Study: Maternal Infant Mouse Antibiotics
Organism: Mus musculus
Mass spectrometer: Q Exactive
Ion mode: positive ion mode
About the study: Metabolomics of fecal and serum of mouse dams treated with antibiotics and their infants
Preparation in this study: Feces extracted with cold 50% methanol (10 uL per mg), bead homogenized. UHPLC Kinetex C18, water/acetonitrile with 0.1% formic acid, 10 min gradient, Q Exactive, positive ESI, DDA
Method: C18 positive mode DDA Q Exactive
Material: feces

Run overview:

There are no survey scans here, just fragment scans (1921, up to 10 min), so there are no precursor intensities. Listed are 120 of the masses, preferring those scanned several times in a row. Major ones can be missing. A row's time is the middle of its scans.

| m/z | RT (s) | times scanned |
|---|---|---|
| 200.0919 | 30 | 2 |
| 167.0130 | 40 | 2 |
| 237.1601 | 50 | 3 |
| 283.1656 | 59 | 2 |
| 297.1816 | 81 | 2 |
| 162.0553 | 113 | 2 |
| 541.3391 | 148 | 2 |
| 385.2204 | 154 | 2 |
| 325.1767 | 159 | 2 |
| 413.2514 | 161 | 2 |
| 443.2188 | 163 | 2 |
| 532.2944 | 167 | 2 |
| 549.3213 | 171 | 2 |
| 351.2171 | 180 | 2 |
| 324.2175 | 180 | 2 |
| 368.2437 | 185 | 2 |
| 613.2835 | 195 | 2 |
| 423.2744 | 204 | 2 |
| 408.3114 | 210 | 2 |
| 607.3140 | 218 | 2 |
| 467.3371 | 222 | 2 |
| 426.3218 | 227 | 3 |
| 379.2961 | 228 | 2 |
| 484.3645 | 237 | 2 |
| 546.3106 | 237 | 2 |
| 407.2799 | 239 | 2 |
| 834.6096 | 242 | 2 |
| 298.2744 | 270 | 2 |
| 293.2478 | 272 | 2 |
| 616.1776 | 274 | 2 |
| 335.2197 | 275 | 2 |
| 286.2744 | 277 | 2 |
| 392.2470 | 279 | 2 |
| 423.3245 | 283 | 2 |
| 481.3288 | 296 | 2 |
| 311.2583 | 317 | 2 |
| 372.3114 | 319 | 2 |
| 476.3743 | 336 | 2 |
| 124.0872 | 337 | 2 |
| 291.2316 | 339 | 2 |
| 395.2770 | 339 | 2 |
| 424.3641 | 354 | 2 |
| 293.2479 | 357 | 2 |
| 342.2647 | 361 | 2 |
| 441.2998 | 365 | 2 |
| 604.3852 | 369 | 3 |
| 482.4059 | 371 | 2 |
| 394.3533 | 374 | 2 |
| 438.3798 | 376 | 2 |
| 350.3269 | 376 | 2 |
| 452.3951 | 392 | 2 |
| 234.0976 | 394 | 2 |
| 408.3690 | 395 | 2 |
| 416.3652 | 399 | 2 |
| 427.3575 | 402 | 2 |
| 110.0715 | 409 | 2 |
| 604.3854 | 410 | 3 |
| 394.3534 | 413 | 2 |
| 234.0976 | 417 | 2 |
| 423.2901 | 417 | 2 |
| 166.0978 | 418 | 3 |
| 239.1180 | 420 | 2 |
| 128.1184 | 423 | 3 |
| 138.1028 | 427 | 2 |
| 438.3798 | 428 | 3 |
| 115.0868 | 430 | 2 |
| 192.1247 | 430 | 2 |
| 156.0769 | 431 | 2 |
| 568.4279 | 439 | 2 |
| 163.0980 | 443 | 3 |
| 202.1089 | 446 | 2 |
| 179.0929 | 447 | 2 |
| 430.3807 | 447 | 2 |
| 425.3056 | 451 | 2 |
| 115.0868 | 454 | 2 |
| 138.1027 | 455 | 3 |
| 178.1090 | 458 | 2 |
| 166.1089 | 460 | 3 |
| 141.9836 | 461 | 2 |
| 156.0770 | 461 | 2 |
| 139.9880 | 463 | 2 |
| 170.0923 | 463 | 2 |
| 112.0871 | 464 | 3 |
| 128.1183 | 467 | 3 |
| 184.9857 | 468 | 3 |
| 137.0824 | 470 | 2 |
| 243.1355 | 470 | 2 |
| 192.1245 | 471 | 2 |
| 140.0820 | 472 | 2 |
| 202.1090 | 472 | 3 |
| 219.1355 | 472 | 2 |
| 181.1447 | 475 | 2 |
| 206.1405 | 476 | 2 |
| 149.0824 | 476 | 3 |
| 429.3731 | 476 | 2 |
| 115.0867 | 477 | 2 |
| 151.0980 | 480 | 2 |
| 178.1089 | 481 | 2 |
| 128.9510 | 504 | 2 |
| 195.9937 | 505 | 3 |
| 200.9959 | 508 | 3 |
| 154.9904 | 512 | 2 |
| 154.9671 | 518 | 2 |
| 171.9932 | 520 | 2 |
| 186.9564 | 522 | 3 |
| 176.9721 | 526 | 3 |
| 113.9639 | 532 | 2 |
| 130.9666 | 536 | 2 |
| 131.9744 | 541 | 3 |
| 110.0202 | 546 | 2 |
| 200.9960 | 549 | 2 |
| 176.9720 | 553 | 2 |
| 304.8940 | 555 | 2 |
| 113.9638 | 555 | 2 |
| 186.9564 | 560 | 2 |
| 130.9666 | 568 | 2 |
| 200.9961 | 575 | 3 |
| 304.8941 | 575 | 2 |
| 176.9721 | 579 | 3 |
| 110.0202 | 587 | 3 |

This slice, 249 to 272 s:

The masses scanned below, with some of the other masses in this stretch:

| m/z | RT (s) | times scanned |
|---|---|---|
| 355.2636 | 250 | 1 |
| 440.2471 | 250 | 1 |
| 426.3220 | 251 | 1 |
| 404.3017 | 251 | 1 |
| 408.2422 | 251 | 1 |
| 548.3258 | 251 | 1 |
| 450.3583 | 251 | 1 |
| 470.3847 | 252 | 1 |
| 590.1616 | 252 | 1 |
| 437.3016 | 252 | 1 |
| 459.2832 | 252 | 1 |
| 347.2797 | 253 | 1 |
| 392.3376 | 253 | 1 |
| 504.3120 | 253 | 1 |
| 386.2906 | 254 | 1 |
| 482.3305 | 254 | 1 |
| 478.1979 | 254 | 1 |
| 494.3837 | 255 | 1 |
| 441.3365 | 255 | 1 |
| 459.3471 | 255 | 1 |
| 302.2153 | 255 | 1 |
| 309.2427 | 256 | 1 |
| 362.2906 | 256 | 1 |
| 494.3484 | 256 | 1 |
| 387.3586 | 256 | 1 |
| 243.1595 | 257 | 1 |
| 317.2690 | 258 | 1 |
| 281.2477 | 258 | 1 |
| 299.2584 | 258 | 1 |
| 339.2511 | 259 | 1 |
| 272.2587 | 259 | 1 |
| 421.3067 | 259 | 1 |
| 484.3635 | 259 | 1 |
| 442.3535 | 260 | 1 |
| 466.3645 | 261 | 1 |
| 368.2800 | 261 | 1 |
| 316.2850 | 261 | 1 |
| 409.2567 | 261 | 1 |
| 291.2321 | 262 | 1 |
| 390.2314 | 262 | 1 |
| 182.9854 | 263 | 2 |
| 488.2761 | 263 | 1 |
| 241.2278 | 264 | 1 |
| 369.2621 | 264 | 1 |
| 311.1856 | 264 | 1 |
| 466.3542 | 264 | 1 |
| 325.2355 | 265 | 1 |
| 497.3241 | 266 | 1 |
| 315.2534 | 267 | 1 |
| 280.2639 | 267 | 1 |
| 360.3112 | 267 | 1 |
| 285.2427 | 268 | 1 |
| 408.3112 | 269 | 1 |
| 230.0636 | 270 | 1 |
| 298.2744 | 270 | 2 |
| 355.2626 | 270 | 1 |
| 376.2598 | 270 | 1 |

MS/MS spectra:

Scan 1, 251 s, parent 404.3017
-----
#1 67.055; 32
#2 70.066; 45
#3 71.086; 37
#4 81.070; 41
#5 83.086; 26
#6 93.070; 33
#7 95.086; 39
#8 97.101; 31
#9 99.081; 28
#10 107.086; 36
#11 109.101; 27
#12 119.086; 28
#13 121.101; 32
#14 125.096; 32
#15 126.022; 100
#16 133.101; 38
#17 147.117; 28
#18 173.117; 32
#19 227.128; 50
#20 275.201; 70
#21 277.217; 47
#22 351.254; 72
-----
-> Ion formula C21H42NO6+; adduct and structure open. A better scan would help confirm this. (p = 0.96).
Assigned peaks:
  67.055: C5H7+
  71.086: C5H11+
  81.070: C6H9+
  83.086: C6H11+
  93.070: C7H9+
  95.086: C7H11+
  97.101: C7H13+
  99.081: C6H11O+
  107.086: C8H11+
  109.101: C8H13+
  119.086: C9H11+
  121.101: C9H13+
  125.096: C8H13O+
  133.101: C10H13+
  147.117: C11H15+
  173.117: C9H17O3+
  275.201: C18H27O2+
  277.217: C18H29O2+
  351.254: C21H35O4+ loss of 2 H2O + NH3

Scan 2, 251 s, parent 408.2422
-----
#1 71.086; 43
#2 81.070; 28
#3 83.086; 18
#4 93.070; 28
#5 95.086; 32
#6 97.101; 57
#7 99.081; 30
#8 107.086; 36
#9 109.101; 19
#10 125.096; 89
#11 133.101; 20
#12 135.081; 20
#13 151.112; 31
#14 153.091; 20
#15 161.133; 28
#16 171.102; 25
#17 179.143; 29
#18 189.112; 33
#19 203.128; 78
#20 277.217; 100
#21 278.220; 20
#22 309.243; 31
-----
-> C19H38NO6S+; most likely C19H34O6S as [M+NH4]+. No structure assigned. A better scan would help confirm this. (p = 0.73).
Assigned peaks:
  71.086: C5H11+
  81.070: C6H9+
  83.086: C6H11+
  93.070: C7H9+
  95.086: C7H11+
  97.101: C7H13+
  99.081: C6H11O+
  107.086: C8H11+
  109.101: C8H13+
  125.096: C8H13O+
  133.101: C10H13+
  135.081: C9H11O+
  151.112: C10H15O+
  153.091: C9H13O2+
  161.133: C12H17+
  171.102: C9H15O3+
  179.143: C12H19O+
  189.112: C9H17O4+
  203.128: C10H19O4+
  277.217: C18H29O2+
  309.243: C19H33O3+

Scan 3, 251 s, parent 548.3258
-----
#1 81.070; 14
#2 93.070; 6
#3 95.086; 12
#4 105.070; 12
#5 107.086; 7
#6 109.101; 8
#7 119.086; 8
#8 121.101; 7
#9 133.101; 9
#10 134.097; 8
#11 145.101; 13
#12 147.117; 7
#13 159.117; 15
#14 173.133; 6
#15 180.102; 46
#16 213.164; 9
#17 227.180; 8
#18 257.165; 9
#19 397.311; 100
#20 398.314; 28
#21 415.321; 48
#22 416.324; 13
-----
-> Ion formula C27H50NO8S+; adduct and structure open.

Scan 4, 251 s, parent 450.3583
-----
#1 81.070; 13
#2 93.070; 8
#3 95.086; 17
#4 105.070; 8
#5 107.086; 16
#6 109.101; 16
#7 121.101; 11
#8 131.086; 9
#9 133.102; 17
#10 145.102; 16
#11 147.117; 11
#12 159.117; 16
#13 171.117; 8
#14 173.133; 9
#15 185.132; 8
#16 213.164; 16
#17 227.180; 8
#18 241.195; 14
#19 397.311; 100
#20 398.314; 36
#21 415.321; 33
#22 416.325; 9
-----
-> C27H48NO4+; most likely C27H44O4 as [M+NH4]+. No structure assigned. (p = 0.88). Likely class: Steroids and steroid derivatives.
Ranked candidates for C27H44O4 [M+NH4]+:
  3beta,7alpha-Dihydroxy-5-cholestenoate, CC(CCCC(C)C1CCC2C3C(O)C=C4CC(O)CCC4(C)C3CCC12C)C(=O)O, p=17%
  CC(CCCC(C)C1CCC2C3=CCC4CC(O)CCC4(C)C3CC(O)C21C)C(=O)O (in silico), p=3%
  something else, p=80%
Assigned peaks:
  81.070: C6H9+
  93.070: C7H9+
  95.086: C7H11+
  105.070: C8H9+
  107.086: C8H11+
  109.101: C8H13+
  121.101: C9H13+
  131.086: C10H11+
  133.102: C10H13+
  145.102: C11H13+
  147.117: C11H15+
  159.117: C12H15+
  171.117: C13H15+
  173.133: C13H17+
  185.132: C14H17+
  213.164: C16H21+
  227.180: C17H23+
  241.195: C18H25+
  397.311: C27H41O2+ loss of 2 H2O + NH3
  415.321: C27H43O3+ loss of H2O + NH3

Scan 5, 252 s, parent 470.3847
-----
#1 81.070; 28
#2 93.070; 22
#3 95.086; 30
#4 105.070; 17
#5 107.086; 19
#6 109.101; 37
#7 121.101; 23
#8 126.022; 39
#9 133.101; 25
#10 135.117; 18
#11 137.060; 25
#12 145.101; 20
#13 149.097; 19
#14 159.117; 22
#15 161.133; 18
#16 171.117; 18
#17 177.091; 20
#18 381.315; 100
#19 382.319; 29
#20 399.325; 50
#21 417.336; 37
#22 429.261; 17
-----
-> Best ion formula, uncertain: C27H52NO5+. (p = 0.80).
Assigned peaks:
  81.070: C6H9+
  93.070: C7H9+
  95.086: C7H11+
  105.070: C8H9+
  107.086: C8H11+
  109.101: C8H13+
  121.101: C9H13+
  133.101: C10H13+
  135.117: C10H15+
  137.060: C8H9O2+
  145.101: C11H13+
  149.097: C10H13O+
  159.117: C12H15+
  161.133: C12H17+
  171.117: C13H15+
  177.091: C11H13O2+
  381.315: C27H41O+
  399.325: C27H43O2+
  417.336: C27H45O3+ loss of 2 H2O + NH3

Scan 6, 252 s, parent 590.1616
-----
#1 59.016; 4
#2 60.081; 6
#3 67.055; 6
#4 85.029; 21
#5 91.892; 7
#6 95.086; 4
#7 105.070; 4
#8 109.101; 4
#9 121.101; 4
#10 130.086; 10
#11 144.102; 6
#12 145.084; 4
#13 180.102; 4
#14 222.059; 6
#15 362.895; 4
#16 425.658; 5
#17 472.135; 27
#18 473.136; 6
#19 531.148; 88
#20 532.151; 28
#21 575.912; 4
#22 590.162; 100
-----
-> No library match. No formula scored well. Small ions: 144.102 C7H14NO2+, 130.086 C6H12NO2+, 85.029 C4H5O2+, 67.055 C5H7+, 60.081 C3H10N+.

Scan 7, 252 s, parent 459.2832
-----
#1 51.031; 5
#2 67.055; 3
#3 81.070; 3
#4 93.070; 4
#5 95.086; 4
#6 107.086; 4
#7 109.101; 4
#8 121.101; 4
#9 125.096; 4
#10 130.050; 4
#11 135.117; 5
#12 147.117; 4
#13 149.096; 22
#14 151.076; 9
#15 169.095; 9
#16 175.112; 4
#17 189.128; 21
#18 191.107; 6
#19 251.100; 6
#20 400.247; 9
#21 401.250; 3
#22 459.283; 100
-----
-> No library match. Formula candidates: C24H40N2NaO5+, score 0.15. Small ions: 151.076 C9H11O2+, 149.096 C10H13O+, 147.117 C11H15+, 135.117 C10H15+, 130.050 C5H8NO3+, 125.096 C8H13O+, 121.101 C9H13+, 109.101 C8H13+, 107.086 C8H11+, 95.086 C7H11+, 93.070 C7H9+, 81.070 C6H9+, 67.055 C5H7+.

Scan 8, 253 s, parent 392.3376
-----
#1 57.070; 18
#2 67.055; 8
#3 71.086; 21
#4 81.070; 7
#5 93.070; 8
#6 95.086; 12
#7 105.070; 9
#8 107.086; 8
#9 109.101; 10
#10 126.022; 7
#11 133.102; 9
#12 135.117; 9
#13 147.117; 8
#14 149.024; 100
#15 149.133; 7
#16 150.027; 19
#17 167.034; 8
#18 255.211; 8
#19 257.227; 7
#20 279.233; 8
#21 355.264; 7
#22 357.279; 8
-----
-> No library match. No formula scored well. Small ions: 149.133 C11H17+, 147.117 C11H15+, 135.117 C10H15+, 133.102 C10H13+, 109.101 C8H13+, 107.086 C8H11+, 105.070 C8H9+, 95.086 C7H11+, 93.070 C7H9+, 81.070 C6H9+, 71.086 C5H11+, 67.055 C5H7+, 57.070 C4H9+.

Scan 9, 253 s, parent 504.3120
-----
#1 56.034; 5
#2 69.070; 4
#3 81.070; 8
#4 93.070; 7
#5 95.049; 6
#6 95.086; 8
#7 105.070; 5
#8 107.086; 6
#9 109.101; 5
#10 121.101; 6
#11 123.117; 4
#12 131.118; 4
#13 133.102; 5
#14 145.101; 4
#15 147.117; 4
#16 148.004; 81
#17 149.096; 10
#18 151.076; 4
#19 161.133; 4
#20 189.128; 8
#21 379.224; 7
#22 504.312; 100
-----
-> Tentatively CSCCNC(=O)CCC(C)C1CCC2C3C(O)CC4CC(O)CCC4(C)C3CC(O)C12C or a related isomer (C27H47NO4S, [M+Na]+). (p = 0.52). Likely class: Steroids and steroid derivatives. This ion alone may not settle the call.
Assigned peaks:
  69.070: C5H9+
  81.070: C6H9+
  93.070: C7H9+
  95.049: C6H7O+
  95.086: C7H11+
  105.070: C8H9+
  107.086: C8H11+
  109.101: C8H13+
  121.101: C9H13+
  123.117: C9H15+
  133.102: C10H13+
  145.101: C11H13+
  147.117: C11H15+
  149.096: C10H13O+
  151.076: C9H11O2+
  161.133: C12H17+
  189.128: C13H17O+
  504.312: C27H47NNaO4S+ (precursor)

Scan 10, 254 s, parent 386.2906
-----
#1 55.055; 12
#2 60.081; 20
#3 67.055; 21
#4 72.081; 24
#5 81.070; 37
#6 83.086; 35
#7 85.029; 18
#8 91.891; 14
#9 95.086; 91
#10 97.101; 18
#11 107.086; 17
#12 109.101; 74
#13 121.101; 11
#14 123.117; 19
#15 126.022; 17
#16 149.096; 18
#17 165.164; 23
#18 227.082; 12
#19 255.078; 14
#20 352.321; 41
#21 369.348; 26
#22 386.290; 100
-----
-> Ion formula C21H40NO5+; adduct and structure open. A better scan would help confirm this. (p = 0.98).
Assigned peaks:
  55.055: C4H7+
  60.081: C3H10N+
  67.055: C5H7+
  72.081: C4H10N+
  81.070: C6H9+
  83.086: C6H11+
  85.029: C4H5O2+
  95.086: C7H11+
  97.101: C7H13+
  107.086: C8H11+
  109.101: C8H13+
  121.101: C9H13+
  123.117: C9H15+
  149.096: C10H13O+
  165.164: C12H21+
  386.290: C21H40NO5+ (precursor)

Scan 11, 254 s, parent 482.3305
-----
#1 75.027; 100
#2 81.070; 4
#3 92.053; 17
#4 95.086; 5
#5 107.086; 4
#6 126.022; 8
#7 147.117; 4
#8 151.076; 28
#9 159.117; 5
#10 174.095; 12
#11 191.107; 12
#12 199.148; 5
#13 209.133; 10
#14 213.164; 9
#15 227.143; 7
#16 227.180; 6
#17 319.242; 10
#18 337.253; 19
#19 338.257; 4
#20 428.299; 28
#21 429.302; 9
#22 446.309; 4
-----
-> Appears at about the same time as scan 9, and together they fit one molecule, C27H47NO4S, as [M+Na]+ there and [M+H]+ here. Tentatively CSCCNC(=O)CCC(C)C1CCC2C3C(O)CC4CC(O)CCC4(C)C3CC(O)C12C or a related isomer (C27H47NO4S, [M+H]+). (p = 0.52). Likely class: Steroids and steroid derivatives.
Ranked candidates for C27H47NO4S [M+H]+:
  CSCCNC(=O)CCC(C)C1CCC2C3C(O)CC4CC(O)CCC4(C)C3CC(O)C12C, p=40%
  CSCCNC(=O)CCC(C)C1CCC2C3C(O)C(O)C4CC(O)CCC4(C)C3CCC12C, p=13%
  something else, p=47%
Assigned peaks:
  75.027: C3H7S+
  92.053: C3H10NS+
  95.086: C7H11+
  107.086: C8H11+
  126.022: C2H8NO3S+
  151.076: C9H11O2+
  159.117: C12H15+
  174.095: C8H16NOS+
  191.107: C12H15O2+
  199.148: C15H19+
  209.133: C16H17+
  213.164: C16H21+
  227.143: C16H19O+
  227.180: C17H23+
  319.242: C24H31+
  337.253: C24H33O+
  428.299: C27H42NOS+ loss of 3 H2O
  446.309: C27H44NO2S+ loss of 2 H2O

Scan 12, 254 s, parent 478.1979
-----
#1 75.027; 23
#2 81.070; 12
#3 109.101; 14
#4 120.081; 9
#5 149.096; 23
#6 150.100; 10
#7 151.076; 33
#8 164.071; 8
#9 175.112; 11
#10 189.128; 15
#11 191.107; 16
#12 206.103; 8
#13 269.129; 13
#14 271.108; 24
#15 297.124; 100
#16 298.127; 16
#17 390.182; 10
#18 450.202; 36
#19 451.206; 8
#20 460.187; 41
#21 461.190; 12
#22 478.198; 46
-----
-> Best ion formula, uncertain: C26H28N3O6+. (p = 0.80).
Assigned peaks:
  81.070: C6H9+
  109.101: C8H13+
  120.081: C8H10N+
  149.096: C10H13O+
  151.076: C9H11O2+
  164.071: C9H10NO2+
  175.112: C12H15O+
  189.128: C13H17O+
  191.107: C12H15O2+
  206.103: C8H16NO5+
  269.129: C16H17N2O2+
  271.108: C15H15N2O3+
  297.124: C17H17N2O3+
  390.182: C23H24N3O3+ loss of C3H4O3
  450.202: C25H28N3O5+ loss of CO
  460.187: C26H26N3O5+ loss of H2O
  478.198: C26H28N3O6+ (precursor)

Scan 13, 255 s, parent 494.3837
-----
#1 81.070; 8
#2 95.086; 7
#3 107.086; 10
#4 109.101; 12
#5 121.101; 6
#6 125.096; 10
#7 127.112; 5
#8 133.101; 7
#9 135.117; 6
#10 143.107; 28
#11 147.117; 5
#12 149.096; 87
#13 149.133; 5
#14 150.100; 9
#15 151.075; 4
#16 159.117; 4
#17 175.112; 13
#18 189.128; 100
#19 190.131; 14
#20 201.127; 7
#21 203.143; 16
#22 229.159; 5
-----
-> C29H52NO5+; most likely C29H48O5 as [M+NH4]+. No structure assigned. (p = 0.92).
Assigned peaks:
  81.070: C6H9+
  95.086: C7H11+
  107.086: C8H11+
  109.101: C8H13+
  121.101: C9H13+
  125.096: C8H13O+
  127.112: C8H15O+
  133.101: C10H13+
  135.117: C10H15+
  143.107: C8H15O2+
  147.117: C11H15+
  149.096: C10H13O+
  149.133: C11H17+
  151.075: C9H11O2+
  159.117: C12H15+
  175.112: C12H15O+
  189.128: C13H17O+
  201.127: C14H17O+
  203.143: C14H19O+
  229.159: C16H21O+

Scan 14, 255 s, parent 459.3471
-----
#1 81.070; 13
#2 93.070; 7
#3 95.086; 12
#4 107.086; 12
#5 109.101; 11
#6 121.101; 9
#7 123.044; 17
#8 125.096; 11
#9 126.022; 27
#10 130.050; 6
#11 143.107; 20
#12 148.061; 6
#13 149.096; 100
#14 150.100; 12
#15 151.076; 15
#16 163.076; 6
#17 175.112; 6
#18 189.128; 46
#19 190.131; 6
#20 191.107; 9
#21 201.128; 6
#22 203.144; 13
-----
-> Appears at about the same time as scan 13, and together they fit one molecule, C29H48O5, as [M+NH4]+ there and [M+H-H2O]+ here. That would make the ion C29H47O4+.
Assigned peaks:
  81.070: C6H9+
  93.070: C7H9+
  95.086: C7H11+
  107.086: C8H11+
  109.101: C8H13+
  121.101: C9H13+
  123.044: C7H7O2+
  125.096: C8H13O+
  143.107: C8H15O2+
  149.096: C10H13O+
  151.076: C9H11O2+
  163.076: C10H11O2+
  175.112: C12H15O+
  189.128: C13H17O+
  191.107: C12H15O2+
  201.128: C14H17O+
  203.144: C14H19O+

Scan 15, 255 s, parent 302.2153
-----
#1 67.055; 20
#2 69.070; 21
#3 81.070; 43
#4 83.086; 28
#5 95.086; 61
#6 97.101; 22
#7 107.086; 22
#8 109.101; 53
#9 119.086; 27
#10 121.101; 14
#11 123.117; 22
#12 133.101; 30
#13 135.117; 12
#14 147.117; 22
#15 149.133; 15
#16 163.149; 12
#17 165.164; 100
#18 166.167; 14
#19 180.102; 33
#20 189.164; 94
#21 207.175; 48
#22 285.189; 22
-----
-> Best ion formula, uncertain: C16H32NO2S+. (p = 0.81).
Assigned peaks:
  67.055: C5H7+
  69.070: C5H9+
  81.070: C6H9+
  83.086: C6H11+
  95.086: C7H11+
  97.101: C7H13+
  107.086: C8H11+
  109.101: C8H13+
  119.086: C9H11+
  121.101: C9H13+
  123.117: C9H15+
  133.101: C10H13+
  135.117: C10H15+
  147.117: C11H15+
  149.133: C11H17+
  163.149: C12H19+
  165.164: C12H21+
  189.164: C14H21+
  207.175: C14H23O+
  285.189: C16H29O2S+ loss of NH3

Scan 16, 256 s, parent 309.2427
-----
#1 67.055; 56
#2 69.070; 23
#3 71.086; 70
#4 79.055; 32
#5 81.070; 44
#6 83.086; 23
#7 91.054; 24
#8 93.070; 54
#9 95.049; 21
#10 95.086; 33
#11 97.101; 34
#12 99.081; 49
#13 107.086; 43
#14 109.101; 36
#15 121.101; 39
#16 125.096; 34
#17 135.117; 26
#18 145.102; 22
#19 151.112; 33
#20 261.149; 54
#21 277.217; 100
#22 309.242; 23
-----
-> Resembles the [M+H]+ spectrum of FA 18:3;O (m/z 295.2268); the precursor differs by +CH2. 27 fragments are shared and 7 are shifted. So [M+H]+ of C19H32O3. The formula is firmer than the structure.
Assigned peaks:
  67.055: C5H7+
  69.070: C5H9+
  71.086: C5H11+
  79.055: C6H7+
  81.070: C6H9+
  83.086: C6H11+
  91.054: C7H7+
  93.070: C7H9+
  95.049: C6H7O+
  95.086: C7H11+
  97.101: C7H13+
  99.081: C6H11O+
  107.086: C8H11+
  109.101: C8H13+
  121.101: C9H13+
  125.096: C8H13O+
  135.117: C10H15+
  145.102: C11H13+
  151.112: C10H15O+
  277.217: C18H29O2+ loss of CH4O
  309.242: C19H33O3+ (precursor)

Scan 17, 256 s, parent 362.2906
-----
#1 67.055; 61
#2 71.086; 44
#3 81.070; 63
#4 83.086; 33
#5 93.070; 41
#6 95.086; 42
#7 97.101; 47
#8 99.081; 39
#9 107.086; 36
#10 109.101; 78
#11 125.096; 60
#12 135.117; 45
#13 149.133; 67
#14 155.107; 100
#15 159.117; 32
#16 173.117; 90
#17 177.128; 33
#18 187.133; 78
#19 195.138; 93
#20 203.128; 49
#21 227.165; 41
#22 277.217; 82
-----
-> C19H40NO5+; most likely C19H36O5 as [M+NH4]+. No structure assigned. (p = 0.92). Likely class: Fatty Acyls. A better scan would help confirm this.
Assigned peaks:
  67.055: C5H7+
  71.086: C5H11+
  81.070: C6H9+
  83.086: C6H11+
  93.070: C7H9+
  95.086: C7H11+
  97.101: C7H13+
  99.081: C6H11O+
  107.086: C8H11+
  109.101: C8H13+
  125.096: C8H13O+
  135.117: C10H15+
  149.133: C11H17+
  155.107: C9H15O2+
  159.117: C12H15+
  173.117: C9H17O3+
  177.128: C12H17O+
  187.133: C10H19O3+
  195.138: C12H19O2+
  203.128: C10H19O4+
  277.217: C18H29O2+

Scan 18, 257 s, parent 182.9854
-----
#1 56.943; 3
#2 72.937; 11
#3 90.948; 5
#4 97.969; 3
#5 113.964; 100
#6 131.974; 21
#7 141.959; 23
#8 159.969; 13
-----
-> Reads as inorganic or metal-containing ion. (p = 0.80)

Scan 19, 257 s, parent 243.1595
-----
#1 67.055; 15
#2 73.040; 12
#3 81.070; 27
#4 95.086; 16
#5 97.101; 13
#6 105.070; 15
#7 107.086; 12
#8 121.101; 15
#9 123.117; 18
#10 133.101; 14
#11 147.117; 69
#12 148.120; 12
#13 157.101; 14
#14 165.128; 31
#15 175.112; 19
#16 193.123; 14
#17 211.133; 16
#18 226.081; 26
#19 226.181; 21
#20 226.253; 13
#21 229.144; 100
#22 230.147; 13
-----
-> A weak lead: FA 12:2;O2 methyl ester, C13H22O4, [M+H]+. (p = 0.52).
Assigned peaks:
  67.055: C5H7+
  81.070: C6H9+
  95.086: C7H11+
  97.101: C7H13+
  105.070: C8H9+
  107.086: C8H11+
  121.101: C9H13+
  123.117: C9H15+
  133.101: C10H13+
  147.117: C11H15+
  157.101: C12H13+
  165.128: C11H17O+ loss of C2H6O3
  175.112: C12H15O+
  193.123: C12H17O2+
  211.133: C12H19O3+ loss of CH4O
  229.144: C12H21O4+ loss of CH2

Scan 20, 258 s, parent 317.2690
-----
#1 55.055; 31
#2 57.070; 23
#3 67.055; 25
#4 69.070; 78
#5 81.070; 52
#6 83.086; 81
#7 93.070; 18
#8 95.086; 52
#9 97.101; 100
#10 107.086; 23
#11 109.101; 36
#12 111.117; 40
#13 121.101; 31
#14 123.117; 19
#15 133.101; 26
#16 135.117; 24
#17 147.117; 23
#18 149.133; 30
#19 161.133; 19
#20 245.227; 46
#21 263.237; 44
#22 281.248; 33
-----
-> Likely 9,10-Dihydroxystearic acid, CCCCCCCCC(O)C(O)CCCCCCCC(=O)O or a close isomer (C18H36O4, [M+H]+). (p = 0.84). Likely class: Fatty Acyls.
Assigned peaks:
  55.055: C4H7+
  57.070: C4H9+
  67.055: C5H7+
  69.070: C5H9+
  81.070: C6H9+
  83.086: C6H11+
  93.070: C7H9+
  95.086: C7H11+
  97.101: C7H13+
  107.086: C8H11+
  109.101: C8H13+
  111.117: C8H15+
  121.101: C9H13+
  123.117: C9H15+
  133.101: C10H13+
  135.117: C10H15+
  147.117: C11H15+
  149.133: C11H17+
  161.133: C12H17+
  245.227: C18H29+
  263.237: C18H31O+ loss of 3 H2O
  281.248: C18H33O2+ loss of 2 H2O

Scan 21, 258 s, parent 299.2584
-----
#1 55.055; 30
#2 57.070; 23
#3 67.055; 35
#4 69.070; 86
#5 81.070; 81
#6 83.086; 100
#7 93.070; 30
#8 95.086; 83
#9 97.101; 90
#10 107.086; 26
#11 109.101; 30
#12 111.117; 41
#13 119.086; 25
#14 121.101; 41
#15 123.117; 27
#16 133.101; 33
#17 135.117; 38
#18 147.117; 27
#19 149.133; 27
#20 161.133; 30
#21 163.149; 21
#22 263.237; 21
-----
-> Appears at about the same time as scan 20, and the two masses fit one molecule, C18H36O4, as [M+H]+ there and [M+H-H2O]+ here. The ion is then C18H35O3+.
Assigned peaks:
  57.070: C4H9+
  67.055: C5H7+
  69.070: C5H9+
  81.070: C6H9+
  83.086: C6H11+
  93.070: C7H9+
  95.086: C7H11+
  97.101: C7H13+
  107.086: C8H11+
  109.101: C8H13+
  111.117: C8H15+
  119.086: C9H11+
  121.101: C9H13+
  123.117: C9H15+
  133.101: C10H13+
  135.117: C10H15+
  147.117: C11H15+
  149.133: C11H17+
  161.133: C12H17+
  163.149: C12H19+
  263.237: C18H31O+ loss of 2 H2O

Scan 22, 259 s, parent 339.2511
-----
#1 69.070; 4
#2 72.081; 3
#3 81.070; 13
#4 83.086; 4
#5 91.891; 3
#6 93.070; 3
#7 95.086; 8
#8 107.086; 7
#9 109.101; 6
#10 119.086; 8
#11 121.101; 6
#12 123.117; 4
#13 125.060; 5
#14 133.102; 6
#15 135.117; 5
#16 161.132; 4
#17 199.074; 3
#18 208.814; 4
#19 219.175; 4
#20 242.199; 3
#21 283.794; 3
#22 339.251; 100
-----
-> Appears at about the same time as scan 20, and together they fit one molecule, C18H36O4, as [M+H]+ there and [M+Na]+ here. Tentatively 9,10-Dihydroxystearic acid, CCCCCCCCC(O)C(O)CCCCCCCC(=O)O or a related isomer (C18H36O4, [M+Na]+). This ion alone may not settle the call. (p = 0.69).
Assigned peaks:
  69.070: C5H9+
  81.070: C6H9+
  83.086: C6H11+
  93.070: C7H9+
  95.086: C7H11+
  107.086: C8H11+
  109.101: C8H13+
  119.086: C9H11+
  121.101: C9H13+
  123.117: C9H15+
  125.060: C7H9O2+
  133.102: C10H13+
  135.117: C10H15+
  161.132: C12H17+
  219.175: C15H23O+
  339.251: C18H36NaO4+ (precursor)

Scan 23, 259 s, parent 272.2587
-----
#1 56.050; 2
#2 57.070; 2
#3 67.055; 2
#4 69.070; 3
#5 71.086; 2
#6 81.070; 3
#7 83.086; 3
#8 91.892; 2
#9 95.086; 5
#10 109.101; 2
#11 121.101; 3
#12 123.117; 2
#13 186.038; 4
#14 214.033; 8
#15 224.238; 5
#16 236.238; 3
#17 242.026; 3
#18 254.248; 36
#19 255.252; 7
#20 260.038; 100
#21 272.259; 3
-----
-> C16H34NO2+; most likely C16H33NO2 as [M+H]+. No structure assigned. Some main peaks are unassigned, so the spectrum may be mixed.

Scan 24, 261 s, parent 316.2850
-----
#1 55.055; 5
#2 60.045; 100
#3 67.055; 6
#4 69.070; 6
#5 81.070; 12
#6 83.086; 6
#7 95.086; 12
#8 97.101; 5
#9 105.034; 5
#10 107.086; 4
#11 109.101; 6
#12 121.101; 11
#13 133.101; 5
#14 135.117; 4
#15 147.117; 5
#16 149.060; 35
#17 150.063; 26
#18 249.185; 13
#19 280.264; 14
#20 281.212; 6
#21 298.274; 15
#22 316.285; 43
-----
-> C18H38NO3+; most likely C18H37NO3 as [M+H]+. No structure assigned. (p = 0.70).
Assigned peaks:
  55.055: C4H7+
  60.045: C2H6NO+
  67.055: C5H7+
  69.070: C5H9+
  81.070: C6H9+
  83.086: C6H11+
  95.086: C7H11+
  97.101: C7H13+
  107.086: C8H11+
  109.101: C8H13+
  121.101: C9H13+
  133.101: C10H13+
  135.117: C10H15+
  147.117: C11H15+
  280.264: C18H34NO+ loss of 2 H2O
  298.274: C18H36NO2+ loss of H2O
  316.285: C18H38NO3+ (precursor)

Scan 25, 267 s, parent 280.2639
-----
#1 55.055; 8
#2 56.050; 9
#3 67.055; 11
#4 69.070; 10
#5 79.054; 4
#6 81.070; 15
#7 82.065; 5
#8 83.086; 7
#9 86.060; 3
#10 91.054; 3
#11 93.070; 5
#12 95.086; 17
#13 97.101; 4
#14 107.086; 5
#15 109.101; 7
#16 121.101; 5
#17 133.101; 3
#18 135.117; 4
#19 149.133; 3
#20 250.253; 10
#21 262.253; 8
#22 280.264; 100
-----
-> Ion formula C18H34NO+; adduct and structure open. (p = 0.99).
Assigned peaks:
  55.055: C4H7+
  56.050: C3H6N+
  67.055: C5H7+
  69.070: C5H9+
  79.054: C6H7+
  81.070: C6H9+
  82.065: C5H8N+
  83.086: C6H11+
  86.060: C4H8NO+
  91.054: C7H7+
  93.070: C7H9+
  95.086: C7H11+
  97.101: C7H13+
  107.086: C8H11+
  109.101: C8H13+
  121.101: C9H13+
  133.101: C10H13+
  135.117: C10H15+
  149.133: C11H17+
  250.253: C17H32N+ loss of CH2O
  262.253: C18H32N+ loss of H2O
  280.264: C18H34NO+ (precursor)

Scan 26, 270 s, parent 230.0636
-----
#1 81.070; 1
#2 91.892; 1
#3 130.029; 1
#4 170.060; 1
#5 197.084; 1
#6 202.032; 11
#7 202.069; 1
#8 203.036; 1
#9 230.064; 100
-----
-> C13H12NOS+; most likely C13H11NOS as [M+H]+. No structure assigned. (p = 0.90).
Ranked candidates for C13H11NOS [M+H]+:
  CCN1C(=O)c2cccc3c(S)ccc1c23 (in silico), p=13%
  something else, p=87%
Assigned peaks:
  170.060: C11H8NO+ loss of C2H4S
  202.032: C11H8NOS+ loss of C2H4
  202.069: C12H12NS+ loss of CO
  230.064: C13H12NOS+ (precursor)

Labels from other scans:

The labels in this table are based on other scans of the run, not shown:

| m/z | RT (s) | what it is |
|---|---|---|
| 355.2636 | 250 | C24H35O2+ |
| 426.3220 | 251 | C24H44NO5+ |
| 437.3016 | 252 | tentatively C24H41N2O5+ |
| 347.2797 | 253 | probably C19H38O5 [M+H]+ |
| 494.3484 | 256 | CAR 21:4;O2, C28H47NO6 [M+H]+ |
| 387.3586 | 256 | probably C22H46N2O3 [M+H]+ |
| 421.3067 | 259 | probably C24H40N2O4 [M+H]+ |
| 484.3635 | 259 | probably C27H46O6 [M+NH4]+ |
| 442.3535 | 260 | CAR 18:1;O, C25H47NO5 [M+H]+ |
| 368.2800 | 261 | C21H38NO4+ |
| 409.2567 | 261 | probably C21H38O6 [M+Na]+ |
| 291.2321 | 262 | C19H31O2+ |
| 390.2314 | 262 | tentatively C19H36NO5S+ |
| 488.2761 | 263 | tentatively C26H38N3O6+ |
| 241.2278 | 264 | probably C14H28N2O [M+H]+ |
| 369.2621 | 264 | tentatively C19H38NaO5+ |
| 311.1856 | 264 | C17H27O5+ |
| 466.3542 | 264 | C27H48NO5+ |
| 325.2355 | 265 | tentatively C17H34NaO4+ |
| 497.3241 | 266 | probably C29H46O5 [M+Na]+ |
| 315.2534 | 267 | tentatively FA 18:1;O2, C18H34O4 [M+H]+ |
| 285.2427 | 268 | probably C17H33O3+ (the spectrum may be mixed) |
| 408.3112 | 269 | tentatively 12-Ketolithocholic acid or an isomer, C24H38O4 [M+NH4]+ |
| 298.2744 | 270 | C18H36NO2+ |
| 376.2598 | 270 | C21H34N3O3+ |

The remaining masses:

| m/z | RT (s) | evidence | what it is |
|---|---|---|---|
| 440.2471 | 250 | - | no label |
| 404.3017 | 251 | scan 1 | probably C21H42NO6+ |
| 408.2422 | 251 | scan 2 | probably C19H34O6S [M+NH4]+ |
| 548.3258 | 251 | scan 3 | probably C27H50NO8S+ |
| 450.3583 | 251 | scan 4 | probably C27H44O4 [M+NH4]+ |
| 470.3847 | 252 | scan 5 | tentatively C27H52NO5+ |
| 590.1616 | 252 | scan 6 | no label |
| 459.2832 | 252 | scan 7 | no label |
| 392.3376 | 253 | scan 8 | no label |
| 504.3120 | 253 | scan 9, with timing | probably [M+Na]+ of the molecule that gives 482.3305 (C27H47NO4S) |
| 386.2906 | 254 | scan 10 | probably C21H40NO5+ |
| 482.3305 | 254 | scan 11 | tentatively CSCCNC(=O)CCC(C)C1CCC2C3C(O)CC4CC(O)CCC4(C)C3CC(O)C12C or an isomer, C27H47NO4S [M+H]+ |
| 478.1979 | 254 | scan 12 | tentatively C26H28N3O6+ |
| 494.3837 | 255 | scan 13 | probably C29H48O5 [M+NH4]+ |
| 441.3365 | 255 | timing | probably [M+H-2H2O]+ of the molecule that gives 494.3837 (C29H48O5) |
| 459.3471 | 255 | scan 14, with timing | probably [M+H-H2O]+ of the molecule that gives 494.3837 (C29H48O5) |
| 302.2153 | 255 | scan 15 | tentatively C16H32NO2S+ |
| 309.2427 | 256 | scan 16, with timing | probably [M+H-2H2O]+ of the molecule that gives 362.2906 (C19H36O5) |
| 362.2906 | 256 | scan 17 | probably C19H36O5 [M+NH4]+ |
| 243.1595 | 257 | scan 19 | tentatively FA 12:2;O2 methyl ester, C13H22O4 [M+H]+ |
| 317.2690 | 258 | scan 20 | likely 9,10-Dihydroxystearic acid or an isomer, C18H36O4 [M+H]+ |
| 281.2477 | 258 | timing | probably [M+H-2H2O]+ of the molecule that gives 317.2690 (likely 9,10-Dihydroxystearic acid or an isomer) |
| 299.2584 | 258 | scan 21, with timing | probably [M+H-H2O]+ of the molecule that gives 317.2690 (likely 9,10-Dihydroxystearic acid or an isomer) |
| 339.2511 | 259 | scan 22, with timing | probably [M+Na]+ of the molecule that gives 317.2690 (likely 9,10-Dihydroxystearic acid or an isomer) |
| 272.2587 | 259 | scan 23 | probably C16H33NO2 [M+H]+ (the spectrum may be mixed) |
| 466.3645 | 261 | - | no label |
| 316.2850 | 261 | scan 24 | probably C18H37NO3 [M+H]+ |
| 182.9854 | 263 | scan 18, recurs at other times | probably an inorganic or metal-containing ion (perhaps background, or a peak's tail) |
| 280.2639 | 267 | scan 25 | C18H34NO+ |
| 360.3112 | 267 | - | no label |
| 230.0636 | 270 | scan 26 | probably C13H11NOS [M+H]+ |
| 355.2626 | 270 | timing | probably [M+H-2H2O]+ of the molecule that gives 408.3112 (tentatively 12-Ketolithocholic acid or an isomer) |

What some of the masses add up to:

- At 254 s, 2 masses probably come from one molecule, tentatively CSCCNC(=O)CCC(C)C1CCC2C3C(O)CC4CC(O)CCC4(C)C3CC(O)C12C or an isomer (C27H47NO4S): 482.3305 [M+H]+ and 504.3120 [M+Na]+.
- At 255 s, 3 masses probably come from one molecule, C29H48O5: 494.3837 [M+NH4]+, 459.3471 [M+H-H2O]+ and 441.3365 [M+H-2H2O]+.
- At 256 s, 2 masses probably come from one molecule, C19H36O5: 362.2906 [M+NH4]+ and 309.2427 [M+H-2H2O]+.
- At 258 s, 4 masses probably come from one molecule, likely 9,10-Dihydroxystearic acid or an isomer (C18H36O4): 317.2690 [M+H]+, 339.2511 [M+Na]+, 299.2584 [M+H-H2O]+ and 281.2477 [M+H-2H2O]+.
- At 269 s, 2 masses probably come from one molecule, tentatively 12-Ketolithocholic acid or an isomer (C24H38O4): 408.3112 [M+NH4]+ and 355.2626 [M+H-2H2O]+.